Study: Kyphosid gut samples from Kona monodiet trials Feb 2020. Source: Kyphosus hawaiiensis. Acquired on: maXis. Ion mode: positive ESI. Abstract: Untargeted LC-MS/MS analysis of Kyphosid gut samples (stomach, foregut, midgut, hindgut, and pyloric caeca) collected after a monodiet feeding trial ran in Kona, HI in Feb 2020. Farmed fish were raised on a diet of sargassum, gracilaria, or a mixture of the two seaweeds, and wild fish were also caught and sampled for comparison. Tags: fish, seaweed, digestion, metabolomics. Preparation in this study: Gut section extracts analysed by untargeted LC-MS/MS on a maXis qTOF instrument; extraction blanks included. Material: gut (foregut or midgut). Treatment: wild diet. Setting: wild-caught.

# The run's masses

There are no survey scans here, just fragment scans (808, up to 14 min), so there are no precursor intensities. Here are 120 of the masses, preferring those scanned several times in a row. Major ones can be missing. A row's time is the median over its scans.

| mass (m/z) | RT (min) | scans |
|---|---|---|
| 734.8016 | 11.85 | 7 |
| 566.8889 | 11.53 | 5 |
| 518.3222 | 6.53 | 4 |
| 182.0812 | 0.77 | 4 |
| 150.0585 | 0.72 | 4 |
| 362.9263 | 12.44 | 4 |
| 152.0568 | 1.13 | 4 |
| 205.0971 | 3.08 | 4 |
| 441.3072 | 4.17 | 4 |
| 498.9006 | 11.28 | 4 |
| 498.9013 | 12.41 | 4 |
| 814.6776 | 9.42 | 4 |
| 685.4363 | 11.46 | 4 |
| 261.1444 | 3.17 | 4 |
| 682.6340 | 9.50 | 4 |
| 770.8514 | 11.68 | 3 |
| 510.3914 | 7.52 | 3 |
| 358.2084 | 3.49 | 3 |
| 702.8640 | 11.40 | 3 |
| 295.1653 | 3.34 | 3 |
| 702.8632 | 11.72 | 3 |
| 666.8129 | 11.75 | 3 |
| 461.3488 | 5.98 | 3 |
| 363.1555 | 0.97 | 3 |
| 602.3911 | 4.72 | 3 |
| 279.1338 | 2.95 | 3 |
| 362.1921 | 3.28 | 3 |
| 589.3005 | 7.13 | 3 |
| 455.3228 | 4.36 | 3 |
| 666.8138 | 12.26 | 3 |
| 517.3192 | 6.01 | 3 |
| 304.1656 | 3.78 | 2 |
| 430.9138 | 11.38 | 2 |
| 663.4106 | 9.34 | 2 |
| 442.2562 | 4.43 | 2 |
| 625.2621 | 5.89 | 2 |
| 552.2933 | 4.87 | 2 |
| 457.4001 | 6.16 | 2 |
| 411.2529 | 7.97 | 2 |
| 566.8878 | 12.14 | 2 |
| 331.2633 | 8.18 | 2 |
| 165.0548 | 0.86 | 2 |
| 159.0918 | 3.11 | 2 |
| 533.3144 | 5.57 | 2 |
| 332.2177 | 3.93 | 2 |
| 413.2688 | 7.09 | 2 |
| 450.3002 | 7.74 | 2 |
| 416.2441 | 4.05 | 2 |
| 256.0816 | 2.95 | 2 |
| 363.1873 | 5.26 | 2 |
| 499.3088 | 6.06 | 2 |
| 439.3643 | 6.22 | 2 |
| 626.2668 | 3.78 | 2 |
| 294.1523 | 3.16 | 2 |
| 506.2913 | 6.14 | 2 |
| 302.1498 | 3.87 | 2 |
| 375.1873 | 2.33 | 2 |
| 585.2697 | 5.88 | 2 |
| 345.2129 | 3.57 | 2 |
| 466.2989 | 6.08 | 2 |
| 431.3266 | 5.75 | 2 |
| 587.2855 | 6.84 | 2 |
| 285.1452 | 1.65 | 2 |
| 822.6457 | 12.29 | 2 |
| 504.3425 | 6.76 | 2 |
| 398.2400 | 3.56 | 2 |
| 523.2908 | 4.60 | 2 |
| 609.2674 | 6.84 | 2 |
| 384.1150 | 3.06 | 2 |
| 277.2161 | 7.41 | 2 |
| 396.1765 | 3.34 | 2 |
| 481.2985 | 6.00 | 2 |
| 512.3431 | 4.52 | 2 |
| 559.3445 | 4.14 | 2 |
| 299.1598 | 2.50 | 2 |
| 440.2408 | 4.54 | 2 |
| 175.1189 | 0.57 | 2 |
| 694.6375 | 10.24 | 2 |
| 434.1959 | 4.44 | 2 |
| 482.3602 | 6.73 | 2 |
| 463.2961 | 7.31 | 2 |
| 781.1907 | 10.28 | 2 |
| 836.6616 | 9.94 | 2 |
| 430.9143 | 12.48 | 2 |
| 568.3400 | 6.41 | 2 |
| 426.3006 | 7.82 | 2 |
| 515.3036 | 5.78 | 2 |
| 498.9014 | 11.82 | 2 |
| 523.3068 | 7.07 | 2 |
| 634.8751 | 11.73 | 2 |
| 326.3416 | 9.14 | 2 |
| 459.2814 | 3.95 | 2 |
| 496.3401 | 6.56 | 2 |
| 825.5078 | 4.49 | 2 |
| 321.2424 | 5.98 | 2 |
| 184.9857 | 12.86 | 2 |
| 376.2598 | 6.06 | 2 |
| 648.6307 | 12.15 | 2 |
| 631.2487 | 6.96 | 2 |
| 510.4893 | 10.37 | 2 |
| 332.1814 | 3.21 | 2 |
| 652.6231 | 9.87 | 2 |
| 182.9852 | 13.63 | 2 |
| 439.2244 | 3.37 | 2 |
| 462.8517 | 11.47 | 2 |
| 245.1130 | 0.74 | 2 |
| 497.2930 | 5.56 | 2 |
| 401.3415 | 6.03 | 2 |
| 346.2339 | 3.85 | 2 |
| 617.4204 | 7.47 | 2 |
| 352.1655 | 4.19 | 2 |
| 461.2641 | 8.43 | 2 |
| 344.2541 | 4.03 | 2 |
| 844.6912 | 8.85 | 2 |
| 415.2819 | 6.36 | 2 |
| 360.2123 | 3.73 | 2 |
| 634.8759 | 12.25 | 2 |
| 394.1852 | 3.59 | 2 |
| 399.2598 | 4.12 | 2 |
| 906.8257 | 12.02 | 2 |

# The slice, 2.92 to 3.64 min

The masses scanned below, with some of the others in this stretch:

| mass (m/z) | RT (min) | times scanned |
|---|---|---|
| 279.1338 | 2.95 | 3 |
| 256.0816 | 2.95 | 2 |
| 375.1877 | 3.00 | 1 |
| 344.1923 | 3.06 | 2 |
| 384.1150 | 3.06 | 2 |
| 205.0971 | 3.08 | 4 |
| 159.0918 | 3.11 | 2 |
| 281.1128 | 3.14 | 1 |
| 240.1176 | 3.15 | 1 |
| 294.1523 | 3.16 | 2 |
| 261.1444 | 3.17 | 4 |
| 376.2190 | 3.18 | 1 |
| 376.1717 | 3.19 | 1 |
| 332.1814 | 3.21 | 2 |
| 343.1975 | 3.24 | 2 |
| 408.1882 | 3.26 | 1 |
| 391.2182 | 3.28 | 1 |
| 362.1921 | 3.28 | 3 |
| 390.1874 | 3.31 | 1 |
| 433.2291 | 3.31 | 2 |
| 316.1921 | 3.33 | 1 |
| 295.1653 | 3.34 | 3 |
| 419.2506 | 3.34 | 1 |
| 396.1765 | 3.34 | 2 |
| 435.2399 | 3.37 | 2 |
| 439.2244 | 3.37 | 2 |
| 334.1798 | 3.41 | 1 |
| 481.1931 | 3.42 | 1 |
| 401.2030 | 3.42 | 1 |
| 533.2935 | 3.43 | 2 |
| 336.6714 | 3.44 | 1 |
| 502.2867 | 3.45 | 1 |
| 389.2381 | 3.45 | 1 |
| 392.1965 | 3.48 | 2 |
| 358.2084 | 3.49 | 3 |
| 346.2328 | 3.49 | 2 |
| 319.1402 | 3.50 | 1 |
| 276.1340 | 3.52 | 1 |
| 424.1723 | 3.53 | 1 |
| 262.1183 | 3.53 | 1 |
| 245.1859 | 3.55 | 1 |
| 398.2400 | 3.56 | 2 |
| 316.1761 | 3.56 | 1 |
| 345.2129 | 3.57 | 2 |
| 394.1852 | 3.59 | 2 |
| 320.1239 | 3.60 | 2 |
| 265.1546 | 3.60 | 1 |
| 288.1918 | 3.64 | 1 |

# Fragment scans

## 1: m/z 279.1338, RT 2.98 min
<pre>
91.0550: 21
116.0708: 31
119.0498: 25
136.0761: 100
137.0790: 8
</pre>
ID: Tentative: tyrosyl-proline (C14H18N2O4, [M+H]+), OC(=O)C1CCCN1C(=O)C(N)Cc1ccc(O)cc1, or a close isomer. Class: Organic acids and derivatives / Carboxylic acids and derivatives.
Assigned peaks: 91.0550: C7H7+; 116.0708: C5H10NO2+; 119.0498: C8H7O+; 136.0761: C8H10NO+

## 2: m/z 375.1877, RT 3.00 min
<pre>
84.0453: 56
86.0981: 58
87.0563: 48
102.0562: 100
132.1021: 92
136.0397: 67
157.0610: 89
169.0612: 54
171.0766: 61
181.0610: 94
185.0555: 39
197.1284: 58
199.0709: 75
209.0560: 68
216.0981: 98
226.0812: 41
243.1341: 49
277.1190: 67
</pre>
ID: Likely formula C15H26N4O7 ([M+H]+, ion C15H27N4O7+).
Candidates for C15H26N4O7 [M+H]+, with the chance of each: Asn-Glu-Leu, CC(C)CC(NC(=O)C(CCC(=O)O)NC(=O)C(N)CC(N)=O)C(=O)O, p=0.13; Asn-Glu-Ile, CCC(C)C(NC(=O)C(CCC(=O)O)NC(=O)C(N)CC(N)=O)C(=O)O, p=0.09; not listed, p=0.78
Assigned peaks: 84.0453: C4H6NO+; 87.0563: C3H7N2O+; 132.1021: C6H14NO2+; 136.0397: C7H6NO2+; 157.0610: C6H9N2O3+; 169.0612: C7H9N2O3+; 171.0766: C7H11N2O3+; 181.0610: C8H9N2O3+; 185.0555: C7H9N2O4+; 197.1284: C10H17N2O2+; 199.0709: C8H11N2O4+; 216.0981: C8H14N3O4+; 243.1341: C11H19N2O4+; 277.1190: C14H17N2O4+

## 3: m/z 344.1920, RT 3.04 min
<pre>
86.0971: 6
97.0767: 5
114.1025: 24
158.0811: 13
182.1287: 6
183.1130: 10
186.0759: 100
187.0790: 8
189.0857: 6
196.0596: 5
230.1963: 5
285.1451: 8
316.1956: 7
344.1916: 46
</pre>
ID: Likely formula C14H25N5O5 ([M+H]+, ion C14H26N5O5+).
Candidates for C14H25N5O5 [M+H]+, with the chance of each: CC(C)C(NC(=O)C1OC1C(=O)O)C(=O)NCCCCNC(=N)N (in silico), p=0.23; not listed, p=0.77
Assigned peaks: 86.0971: C5H12N+; 97.0767: C5H9N2+; 114.1025: C5H12N3+; 158.0811: C7H12NO3+; 182.1287: C9H16N3O+; 183.1130: C9H15N2O2+; 186.0759: C8H12NO4+; 285.1451: C13H21N2O5+ (loss of CH5N3); 344.1916: C14H26N5O5+ precursor

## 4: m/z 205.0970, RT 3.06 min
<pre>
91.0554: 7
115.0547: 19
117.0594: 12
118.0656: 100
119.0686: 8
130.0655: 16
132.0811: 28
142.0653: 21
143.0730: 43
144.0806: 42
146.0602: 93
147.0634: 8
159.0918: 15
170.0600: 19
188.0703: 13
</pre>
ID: Level 2: Tryptophan | C11H12N2O2 | [M+H]+ | c1ccc2[nH]cc(CC(N)C(=O)O)c2c1. (Organoheterocyclic compounds / Indoles and derivatives).
Assigned peaks: 91.0554: C7H7+; 115.0547: C9H7+ (loss of C2H6N2O2); 118.0656: C8H8N+ (piece *c1c[nH]c2ccccc12); 130.0655: C9H8N+ indolylmethyl (quinolinium); 132.0811: C9H10N+ (piece *Cc1c[nH]c2ccccc12); 142.0653: C10H8N+ (loss of CH5NO2); 143.0730: C10H9N+•; 144.0806: C10H10N+ (loss of CH3NO2); 146.0602: C9H8NO+ (loss of C2H5NO); 159.0918: C10H11N2+ tryptophan immonium; 170.0600: C11H8NO+ (loss of H2O + NH3); 188.0703: C11H10NO2+ (loss of NH3)

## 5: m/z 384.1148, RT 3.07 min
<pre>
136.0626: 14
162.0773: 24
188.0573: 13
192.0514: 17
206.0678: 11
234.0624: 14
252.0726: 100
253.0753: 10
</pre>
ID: S-N6-succinyladenosine, C14H17N5O8, [M+H]+, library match (level 2). SMILES N(c1ncnc2c1ncn2C1OC(CO)C(O)C1O)C(CC(=O)O)C(=O)O. Belongs to Nucleosides, nucleotides, and analogues > Purine nucleosides.
Assigned peaks: 136.0626: C5H6N5+ protonated adenine; 188.0573: C8H6N5O+; 206.0678: C8H8N5O2+; 234.0624: C9H8N5O3+

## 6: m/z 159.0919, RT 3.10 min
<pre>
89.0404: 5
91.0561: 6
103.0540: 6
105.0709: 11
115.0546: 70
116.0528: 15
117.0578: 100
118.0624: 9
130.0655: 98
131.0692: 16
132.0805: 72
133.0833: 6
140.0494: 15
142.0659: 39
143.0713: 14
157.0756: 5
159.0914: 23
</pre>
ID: Likely formula C10H10N2 ([M+H]+, ion C10H11N2+). Likely class: Indoles and derivatives.
Candidates for C10H10N2 [M+H]+, with the chance of each: 1,2,3,4-tetrahydropyrrolo[2,3-b]indole, c1ccc2c3c([nH]c2c1)NCC3, p=0.39; 3-(aziridin-2-yl)-1H-indole, c1ccc2c(C3CN3)c[nH]c2c1, p=0.10; 2-(1H-indol-3-yl)ethanimine, N=CCc1c[nH]c2ccccc12, p=0.06; not listed, p=0.45
Assigned peaks: 103.0540: C8H7+ (loss of C2H4N2); 105.0709: C8H9+ (loss of C2H2N2); 115.0546: C9H7+ (loss of CH4N2); 117.0578: C8H7N+•; 130.0655: C9H8N+ (loss of CH3N); 132.0805: C9H10N+ (loss of HCN); 142.0659: C10H8N+ (loss of NH3); 159.0914: C10H11N2+ precursor

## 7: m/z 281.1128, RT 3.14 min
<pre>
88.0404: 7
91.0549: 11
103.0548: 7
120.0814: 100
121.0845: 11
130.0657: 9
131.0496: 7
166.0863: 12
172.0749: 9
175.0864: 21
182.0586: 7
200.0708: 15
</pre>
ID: [M+H]+, C13H16N2O5, NC(CC(=O)O)C(=O)NC(Cc1ccccc1)C(=O)O, Asp-Phe [level 2]. Compound class: Carboxylic acids and derivatives.
Assigned peaks: 88.0404: C3H6NO2+; 91.0549: C7H7+ benzyl/tropylium; 103.0548: C8H7+; 120.0814: C8H10N+ phenylalanine immonium; 130.0657: C9H8N+; 131.0496: C9H7O+; 166.0863: C9H12NO2+ (piece *NC(Cc1ccccc1)C(=O)O); 175.0864: C10H11N2O+; 200.0708: C12H10NO2+

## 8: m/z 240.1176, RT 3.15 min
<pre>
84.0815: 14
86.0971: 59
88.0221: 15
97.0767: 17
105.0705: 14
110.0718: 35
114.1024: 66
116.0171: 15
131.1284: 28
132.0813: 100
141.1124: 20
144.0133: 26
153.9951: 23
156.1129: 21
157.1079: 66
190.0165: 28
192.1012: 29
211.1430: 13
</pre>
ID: Low-mass fragments fit 156.1129 C7H14N3O+, 132.0813 C9H10N+, 114.1024 C5H12N3+, 110.0718 C5H8N3+, 105.0705 C8H9+, 97.0767 C5H9N2+, 86.0971 C5H12N+, 84.0815 C5H10N+. Commonly read as 110.0718 (histidine immonium), 86.0971 (leucine or isoleucine immonium), though other structures fit.

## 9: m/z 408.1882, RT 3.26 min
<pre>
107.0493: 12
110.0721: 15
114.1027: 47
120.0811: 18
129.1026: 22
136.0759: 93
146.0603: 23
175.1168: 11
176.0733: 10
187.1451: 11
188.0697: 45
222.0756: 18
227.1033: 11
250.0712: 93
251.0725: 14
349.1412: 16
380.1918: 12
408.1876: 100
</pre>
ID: Tentative composition C18H26N5O6+.
Candidates for C18H25N5O6 [M+H]+, with the chance of each: Estatin B, N=C(N)NCCCCNC(=O)C(Cc1ccc(O)cc1)NC(=O)C1OC1C(=O)O, p=0.20; NCCCCN=C(N)NC(=O)C(Cc1ccc(O)cc1)NC(=O)C1OC1C(=O)O, p=0.05; not listed, p=0.75
Assigned peaks: 107.0493: C7H7O+; 110.0721: C5H8N3+; 114.1027: C5H12N3+; 120.0811: C8H10N+; 129.1026: C6H13N2O+; 136.0759: C8H10NO+; 146.0603: C9H8NO+; 187.1451: C9H19N2O2+; 188.0697: C9H8N4O+•; 222.0756: C9H10N4O3+•; 227.1033: C10H15N2O4+; 250.0712: C12H12NO5+; 349.1412: C17H21N2O6+ (loss of CH5N3); 408.1876: C18H26N5O6+ precursor

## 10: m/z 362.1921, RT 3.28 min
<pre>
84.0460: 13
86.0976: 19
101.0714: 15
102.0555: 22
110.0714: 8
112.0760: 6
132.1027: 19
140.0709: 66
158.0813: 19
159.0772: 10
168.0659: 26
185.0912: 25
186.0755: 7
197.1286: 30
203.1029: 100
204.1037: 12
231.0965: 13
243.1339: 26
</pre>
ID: Likely formula C15H27N3O7 ([M+H]+, ion C15H28N3O7+).
Candidates for C15H27N3O7 [M+H]+, with the chance of each: Thr-Glu-Leu, CC(C)CC(NC(=O)C(CCC(=O)O)NC(=O)C(N)C(C)O)C(=O)O, p=0.16; Thr-Glu-Ile, CCC(C)C(NC(=O)C(CCC(=O)O)NC(=O)C(N)C(C)O)C(=O)O, p=0.14; not listed, p=0.70
Assigned peaks: 101.0714: C4H9N2O+; 102.0555: C4H8NO2+; 110.0714: C5H8N3+; 112.0760: C6H10NO+; 132.1027: C6H14NO2+; 140.0709: C7H10NO2+; 158.0813: C7H12NO3+; 159.0772: C6H11N2O3+; 168.0659: C8H10NO3+; 197.1286: C10H17N2O2+; 203.1029: C8H15N2O4+; 243.1339: C11H19N2O4+

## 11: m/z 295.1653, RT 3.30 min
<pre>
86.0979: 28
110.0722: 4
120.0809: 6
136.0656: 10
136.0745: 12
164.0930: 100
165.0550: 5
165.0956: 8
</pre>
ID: Tentative composition C15H23N2O4+. This scan alone may not settle the call.
Assigned peaks: 120.0809: C8H10N+; 164.0930: C6H14NO4+; 165.0550: C9H9O3+

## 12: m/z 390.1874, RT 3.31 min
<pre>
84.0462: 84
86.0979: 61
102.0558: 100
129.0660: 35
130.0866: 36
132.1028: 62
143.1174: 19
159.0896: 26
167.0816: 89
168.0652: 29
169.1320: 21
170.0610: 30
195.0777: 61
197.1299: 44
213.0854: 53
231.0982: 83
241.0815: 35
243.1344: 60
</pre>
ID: Tentatively Glu-Glu-Ile, CCC(C)C(NC(=O)C(CCC(=O)O)NC(=O)C(N)CCC(=O)O)C(=O)O or a related isomer (C16H27N3O8, [M+H]+).
Assigned peaks: 102.0558: C4H8NO2+; 129.0660: C5H9N2O2+; 130.0866: C6H12NO2+; 132.1028: C6H14NO2+; 143.1174: C7H15N2O+; 167.0816: C8H11N2O2+; 168.0652: C8H10NO3+; 170.0610: C11H8NO+; 195.0777: C9H11N2O3+; 197.1299: C10H17N2O2+; 231.0982: C9H15N2O5+; 241.0815: C10H13N2O5+; 243.1344: C11H19N2O4+

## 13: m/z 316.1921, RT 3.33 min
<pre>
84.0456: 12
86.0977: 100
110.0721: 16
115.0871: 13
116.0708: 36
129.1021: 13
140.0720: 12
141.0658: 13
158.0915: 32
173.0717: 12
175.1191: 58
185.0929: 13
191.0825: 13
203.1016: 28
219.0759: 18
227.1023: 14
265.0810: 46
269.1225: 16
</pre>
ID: Low-mass fragments fit 116.0708 C5H10NO2+, 115.0871 C5H11N2O+.

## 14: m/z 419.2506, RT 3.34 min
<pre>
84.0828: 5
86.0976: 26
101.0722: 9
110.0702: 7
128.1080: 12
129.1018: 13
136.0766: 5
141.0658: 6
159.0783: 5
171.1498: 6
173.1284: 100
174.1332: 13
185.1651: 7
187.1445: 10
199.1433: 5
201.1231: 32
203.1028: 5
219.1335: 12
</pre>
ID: Likely formula C18H34N4O7 ([M+H]+, ion C18H35N4O7+).
Assigned peaks: 86.0976: C5H12N+; 128.1080: C7H14NO+; 129.1018: C6H13N2O+; 136.0766: C8H10NO+; 141.0658: C6H9N2O2+; 171.1498: C9H19N2O+; 173.1284: C8H17N2O2+; 185.1651: C10H21N2O+; 187.1445: C9H19N2O2+; 201.1231: C9H17N2O3+; 203.1028: C8H15N2O4+; 219.1335: C9H19N2O4+

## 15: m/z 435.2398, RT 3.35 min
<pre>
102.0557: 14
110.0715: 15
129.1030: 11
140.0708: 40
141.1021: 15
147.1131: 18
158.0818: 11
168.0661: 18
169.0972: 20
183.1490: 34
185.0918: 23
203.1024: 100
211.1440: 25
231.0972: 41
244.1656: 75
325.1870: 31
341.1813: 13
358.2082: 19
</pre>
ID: Reads as magnesium adduct ion (MgC15H38N3O8Na+).

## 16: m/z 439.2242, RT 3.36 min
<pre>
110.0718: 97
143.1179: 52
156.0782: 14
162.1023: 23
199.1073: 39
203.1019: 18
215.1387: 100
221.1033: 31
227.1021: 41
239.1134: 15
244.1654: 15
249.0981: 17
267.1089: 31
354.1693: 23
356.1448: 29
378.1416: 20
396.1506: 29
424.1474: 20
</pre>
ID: Low-mass fragments fit 143.1179 C7H15N2O+, 110.0718 C5H8N3+. Commonly read as 110.0718 (histidine immonium), though other structures fit.

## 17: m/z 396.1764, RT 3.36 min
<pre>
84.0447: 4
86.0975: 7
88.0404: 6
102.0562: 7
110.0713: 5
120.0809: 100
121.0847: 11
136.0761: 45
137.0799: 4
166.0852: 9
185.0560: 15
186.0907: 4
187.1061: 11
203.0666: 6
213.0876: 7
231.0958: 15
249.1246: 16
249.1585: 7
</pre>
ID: Likely formula C18H25N3O7 ([M+H]+, ion C18H26N3O7+).
Candidates for C18H25N3O7 [M+H]+, with the chance of each: Phe-Glu-Thr, CC(O)C(NC(=O)C(CCC(=O)O)NC(=O)C(N)Cc1ccccc1)C(=O)O, p=0.06; Glu-Phe-Thr, CC(O)C(NC(=O)C(Cc1ccccc1)NC(=O)C(N)CCC(=O)O)C(=O)O, p=0.05; not listed, p=0.89
Assigned peaks: 84.0447: C4H6NO+; 86.0975: C5H12N+; 88.0404: C3H6NO2+; 110.0713: C5H8N3+; 120.0809: C8H10N+; 136.0761: C8H10NO+; 185.0560: C7H9N2O4+; 203.0666: C7H11N2O5+; 213.0876: C9H13N2O4+; 249.1246: C13H17N2O3+

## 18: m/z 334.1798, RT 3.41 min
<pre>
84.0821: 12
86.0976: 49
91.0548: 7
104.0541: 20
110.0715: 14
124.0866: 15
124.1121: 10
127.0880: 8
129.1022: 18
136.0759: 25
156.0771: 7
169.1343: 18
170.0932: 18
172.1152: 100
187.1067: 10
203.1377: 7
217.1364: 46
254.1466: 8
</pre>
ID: Low-mass fragments fit 169.1343 C9H17N2O+, 156.0771 C6H10N3O2+, 136.0759 C8H10NO+, 129.1022 C6H13N2O+, 124.1121 C8H14N+, 110.0715 C5H8N3+, 91.0548 C7H7+. Commonly read as 136.0759 (tyrosine immonium), though other structures fit.

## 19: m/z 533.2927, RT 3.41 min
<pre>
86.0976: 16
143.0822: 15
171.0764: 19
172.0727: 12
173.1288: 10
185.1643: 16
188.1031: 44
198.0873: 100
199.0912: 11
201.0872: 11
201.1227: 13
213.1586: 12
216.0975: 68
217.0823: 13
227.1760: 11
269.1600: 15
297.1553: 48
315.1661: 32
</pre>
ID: Likely formula C22H40N6O9 ([M+H]+, ion C22H41N6O9+).
Assigned peaks: 86.0976: C5H12N+; 143.0822: C6H11N2O2+; 171.0764: C7H11N2O3+; 172.0727: C6H10N3O3+; 173.1288: C8H17N2O2+; 188.1031: C7H14N3O3+; 198.0873: C8H12N3O3+; 201.0872: C8H13N2O4+; 216.0975: C8H14N3O4+; 217.0823: C8H13N2O5+; 227.1760: C12H23N2O2+; 269.1600: C11H25O7+; 297.1553: C12H25O8+

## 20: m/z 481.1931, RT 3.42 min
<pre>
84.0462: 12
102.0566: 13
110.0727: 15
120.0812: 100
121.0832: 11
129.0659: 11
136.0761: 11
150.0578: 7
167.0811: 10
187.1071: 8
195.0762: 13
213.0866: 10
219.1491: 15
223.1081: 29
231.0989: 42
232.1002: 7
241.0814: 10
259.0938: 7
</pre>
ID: Low-mass fragments fit 136.0761 C8H10NO+, 129.0659 C5H9N2O2+, 120.0812 C8H10N+. Commonly read as 120.0812 (phenylalanine immonium), though other structures fit.

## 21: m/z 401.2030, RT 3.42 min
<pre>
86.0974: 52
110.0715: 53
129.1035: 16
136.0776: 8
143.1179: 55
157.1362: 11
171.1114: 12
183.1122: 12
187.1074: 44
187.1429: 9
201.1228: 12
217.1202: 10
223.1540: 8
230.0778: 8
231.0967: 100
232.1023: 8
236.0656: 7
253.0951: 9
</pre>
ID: Tentative composition C17H29N4O7+.
Candidates for C17H28N4O7 [M+H]+, with the chance of each: Ala-Val-Asp-Pro, CC(N)C(=O)NC(C(=O)NC(CC(=O)O)C(=O)N1CCCC1C(=O)O)C(C)C, p=0.15; not listed, p=0.85
Assigned peaks: 86.0974: C5H12N+; 110.0715: C5H8N3+; 129.1035: C6H13N2O+; 143.1179: C7H15N2O+; 187.1074: C8H15N2O3+; 223.1540: C10H23O5+; 230.0778: C8H12N3O5+

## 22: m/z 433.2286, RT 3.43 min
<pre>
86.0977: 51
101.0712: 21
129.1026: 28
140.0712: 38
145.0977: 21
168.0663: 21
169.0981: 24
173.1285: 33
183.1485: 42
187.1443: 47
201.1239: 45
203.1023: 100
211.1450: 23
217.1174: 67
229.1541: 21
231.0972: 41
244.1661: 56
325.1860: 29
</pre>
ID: Tentative composition C18H33N4O8+.
Assigned peaks: 101.0712: C4H9N2O+; 129.1026: C6H13N2O+; 140.0712: C7H10NO2+; 145.0977: C6H13N2O2+; 168.0663: C8H10NO3+; 169.0981: C8H13N2O2+; 173.1285: C8H17N2O2+; 187.1443: C9H19N2O2+; 201.1239: C9H17N2O3+; 203.1023: C8H15N2O4+; 211.1450: C11H19N2O2+; 231.0972: C9H15N2O5+; 244.1661: C11H22N3O3+; 325.1860: C14H29O8+

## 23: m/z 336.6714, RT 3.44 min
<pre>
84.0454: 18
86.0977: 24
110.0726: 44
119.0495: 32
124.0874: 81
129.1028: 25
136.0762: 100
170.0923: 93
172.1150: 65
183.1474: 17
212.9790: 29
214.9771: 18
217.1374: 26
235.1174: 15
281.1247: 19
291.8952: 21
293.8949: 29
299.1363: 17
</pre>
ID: Low-mass fragments fit 136.0762 C8H10NO+, 129.1028 C6H13N2O+, 124.0874 C6H10N3+. Commonly read as 136.0762 (tyrosine immonium), though other structures fit.

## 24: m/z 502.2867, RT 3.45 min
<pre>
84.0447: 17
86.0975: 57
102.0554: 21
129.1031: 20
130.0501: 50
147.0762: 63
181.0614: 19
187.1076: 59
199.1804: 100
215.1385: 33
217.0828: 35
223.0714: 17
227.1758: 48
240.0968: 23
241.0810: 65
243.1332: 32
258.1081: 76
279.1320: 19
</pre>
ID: Tentative composition C22H40N5O8+.
Assigned peaks: 84.0447: C4H6NO+; 86.0975: C5H12N+; 102.0554: C4H8NO2+; 129.1031: C6H13N2O+; 130.0501: C5H8NO3+; 147.0762: C5H11N2O3+; 181.0614: C8H9N2O3+; 187.1076: C8H15N2O3+; 199.1804: C11H23N2O+; 217.0828: C8H13N2O5+; 223.0714: C10H11N2O4+; 227.1758: C12H23N2O2+; 241.0810: C8H11N5O4+•; 243.1332: C9H17N5O3+•

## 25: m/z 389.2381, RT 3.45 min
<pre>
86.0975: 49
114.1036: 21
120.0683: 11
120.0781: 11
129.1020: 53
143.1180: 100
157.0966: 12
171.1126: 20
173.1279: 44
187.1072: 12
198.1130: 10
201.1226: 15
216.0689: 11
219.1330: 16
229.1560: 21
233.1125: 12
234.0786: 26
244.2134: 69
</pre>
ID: Likely formula C17H32N4O6 ([M+H]+, ion C17H33N4O6+). This scan alone may not settle the call.
Assigned peaks: 86.0975: C5H12N+; 114.1036: C5H12N3+; 120.0683: C7H8N2+•; 129.1020: C6H13N2O+; 143.1180: C7H15N2O+; 157.0966: C7H13N2O2+; 171.1126: C8H15N2O2+; 173.1279: C8H17N2O2+; 187.1072: C8H15N2O3+; 198.1130: C10H16NO3+; 229.1560: C11H21N2O3+

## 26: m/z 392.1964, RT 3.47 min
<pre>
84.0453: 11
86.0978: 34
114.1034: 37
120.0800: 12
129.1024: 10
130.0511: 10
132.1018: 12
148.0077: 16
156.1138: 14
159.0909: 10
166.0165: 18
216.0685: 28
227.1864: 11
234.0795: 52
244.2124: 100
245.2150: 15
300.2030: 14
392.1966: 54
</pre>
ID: Tentative composition C15H30N5O5S+.
Assigned peaks: 84.0453: C4H6NO+; 114.1034: C5H12N3+; 129.1024: C6H13N2O+; 130.0511: C5H8NO3+; 132.1018: C6H14NO2+; 156.1138: C7H14N3O+; 227.1864: C11H23N4O+; 234.0795: C9H16NO4S+; 300.2030: C13H26N5O3+ (loss of C2H4O2S); 392.1966: C15H30N5O5S+ precursor

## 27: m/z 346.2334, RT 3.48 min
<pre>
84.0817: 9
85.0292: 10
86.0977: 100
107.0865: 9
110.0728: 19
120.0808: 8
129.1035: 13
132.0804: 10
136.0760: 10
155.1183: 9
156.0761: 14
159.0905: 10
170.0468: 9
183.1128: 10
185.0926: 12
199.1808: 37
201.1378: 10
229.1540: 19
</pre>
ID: The ion is C16H32N3O5+. This scan alone may not settle the call.

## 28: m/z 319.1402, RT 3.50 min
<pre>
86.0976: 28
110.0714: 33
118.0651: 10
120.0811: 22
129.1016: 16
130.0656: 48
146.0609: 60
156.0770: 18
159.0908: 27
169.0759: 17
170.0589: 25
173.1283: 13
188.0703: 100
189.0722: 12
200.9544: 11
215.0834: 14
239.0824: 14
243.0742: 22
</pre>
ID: Tentatively Asn-Trp, NC(=O)CC(N)C(=O)NC(Cc1c[nH]c2ccccc12)C(=O)O or a related isomer (C15H18N4O4, [M+H]+). Likely class: Carboxylic acids and derivatives. This scan alone may not settle the call.
Assigned peaks: 110.0714: C5H8N3+; 118.0651: C8H8N+; 120.0811: C8H10N+; 129.1016: C6H13N2O+; 130.0656: C9H8N+; 146.0609: C9H8NO+; 156.0770: C6H10N3O2+; 169.0759: C11H9N2+; 170.0589: C9H6N4+•; 188.0703: C11H10NO2+; 239.0824: C14H11N2O2+

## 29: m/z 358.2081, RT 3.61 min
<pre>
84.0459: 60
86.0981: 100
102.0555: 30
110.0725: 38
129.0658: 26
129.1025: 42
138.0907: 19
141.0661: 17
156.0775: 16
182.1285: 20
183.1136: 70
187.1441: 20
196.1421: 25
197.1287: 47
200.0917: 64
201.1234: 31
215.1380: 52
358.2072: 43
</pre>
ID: Tentative composition C15H28N5O5+. This scan alone may not settle the call.
Assigned peaks: 102.0555: C4H8NO2+; 129.0658: C5H9N2O2+; 129.1025: C6H13N2O+; 141.0661: C6H9N2O2+; 156.0775: C6H10N3O2+; 182.1285: C9H16N3O+; 183.1136: C9H15N2O2+; 187.1441: C9H19N2O2+; 197.1287: C10H17N2O2+; 200.0917: C9H14NO4+; 201.1234: C9H17N2O3+; 358.2072: C15H28N5O5+ precursor

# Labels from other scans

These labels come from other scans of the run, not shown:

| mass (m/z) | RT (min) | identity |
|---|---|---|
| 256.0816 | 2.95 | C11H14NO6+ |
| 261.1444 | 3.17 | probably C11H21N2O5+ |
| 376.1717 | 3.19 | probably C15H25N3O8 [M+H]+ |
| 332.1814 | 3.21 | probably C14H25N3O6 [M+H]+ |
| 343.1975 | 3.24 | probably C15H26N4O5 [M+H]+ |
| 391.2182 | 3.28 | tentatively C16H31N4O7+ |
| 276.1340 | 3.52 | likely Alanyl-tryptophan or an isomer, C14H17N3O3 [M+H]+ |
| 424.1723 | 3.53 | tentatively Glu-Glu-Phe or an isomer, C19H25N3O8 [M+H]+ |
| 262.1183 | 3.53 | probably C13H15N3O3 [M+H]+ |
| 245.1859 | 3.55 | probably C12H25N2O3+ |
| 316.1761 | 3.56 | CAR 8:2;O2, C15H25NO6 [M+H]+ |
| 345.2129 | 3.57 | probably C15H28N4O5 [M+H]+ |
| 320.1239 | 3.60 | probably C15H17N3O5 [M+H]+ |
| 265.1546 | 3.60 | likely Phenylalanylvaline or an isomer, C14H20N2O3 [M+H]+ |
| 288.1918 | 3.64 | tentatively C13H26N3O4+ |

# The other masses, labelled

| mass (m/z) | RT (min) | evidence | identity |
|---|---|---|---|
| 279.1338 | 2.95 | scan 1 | tentatively tyrosyl-proline or an isomer, C14H18N2O4 [M+H]+ |
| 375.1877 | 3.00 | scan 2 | probably C15H26N4O7 [M+H]+ |
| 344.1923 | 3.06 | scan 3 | probably C14H25N5O5 [M+H]+ |
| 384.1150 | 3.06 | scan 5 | putatively S-N6-succinyladenosine, C14H17N5O8 [M+H]+ |
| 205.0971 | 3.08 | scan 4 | putatively Tryptophan, C11H12N2O2 [M+H]+ |
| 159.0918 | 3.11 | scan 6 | probably C10H10N2 [M+H]+ |
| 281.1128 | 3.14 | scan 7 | putatively Asp-Phe, C13H16N2O5 [M+H]+ |
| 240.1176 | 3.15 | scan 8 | no label |
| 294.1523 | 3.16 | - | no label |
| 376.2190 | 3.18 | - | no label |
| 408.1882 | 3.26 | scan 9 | tentatively C18H26N5O6+ |
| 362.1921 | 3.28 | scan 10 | probably C15H27N3O7 [M+H]+ |
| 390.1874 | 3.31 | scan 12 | tentatively Glu-Glu-Ile or an isomer, C16H27N3O8 [M+H]+ |
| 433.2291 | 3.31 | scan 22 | tentatively C18H33N4O8+ |
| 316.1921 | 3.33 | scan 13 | no label |
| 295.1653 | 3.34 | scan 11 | tentatively C15H23N2O4+ |
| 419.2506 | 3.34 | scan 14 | probably C18H34N4O7 [M+H]+ |
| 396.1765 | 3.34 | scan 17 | probably C18H25N3O7 [M+H]+ |
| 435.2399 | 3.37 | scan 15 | probably a magnesium adduct ion |
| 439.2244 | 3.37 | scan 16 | no label |
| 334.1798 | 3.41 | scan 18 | no label |
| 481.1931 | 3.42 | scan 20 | no label |
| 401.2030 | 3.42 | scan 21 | tentatively C17H29N4O7+ |
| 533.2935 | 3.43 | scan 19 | probably C22H40N6O9 [M+H]+ |
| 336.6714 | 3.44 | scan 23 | no label |
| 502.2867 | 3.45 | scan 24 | tentatively C22H40N5O8+ |
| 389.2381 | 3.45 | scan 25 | probably C17H32N4O6 [M+H]+ |
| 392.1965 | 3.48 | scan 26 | tentatively C15H30N5O5S+ |
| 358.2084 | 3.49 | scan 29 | tentatively C15H28N5O5+ |
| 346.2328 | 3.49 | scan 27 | probably C16H32N3O5+ |
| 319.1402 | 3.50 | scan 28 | tentatively Asn-Trp or an isomer, C15H18N4O4 [M+H]+ |
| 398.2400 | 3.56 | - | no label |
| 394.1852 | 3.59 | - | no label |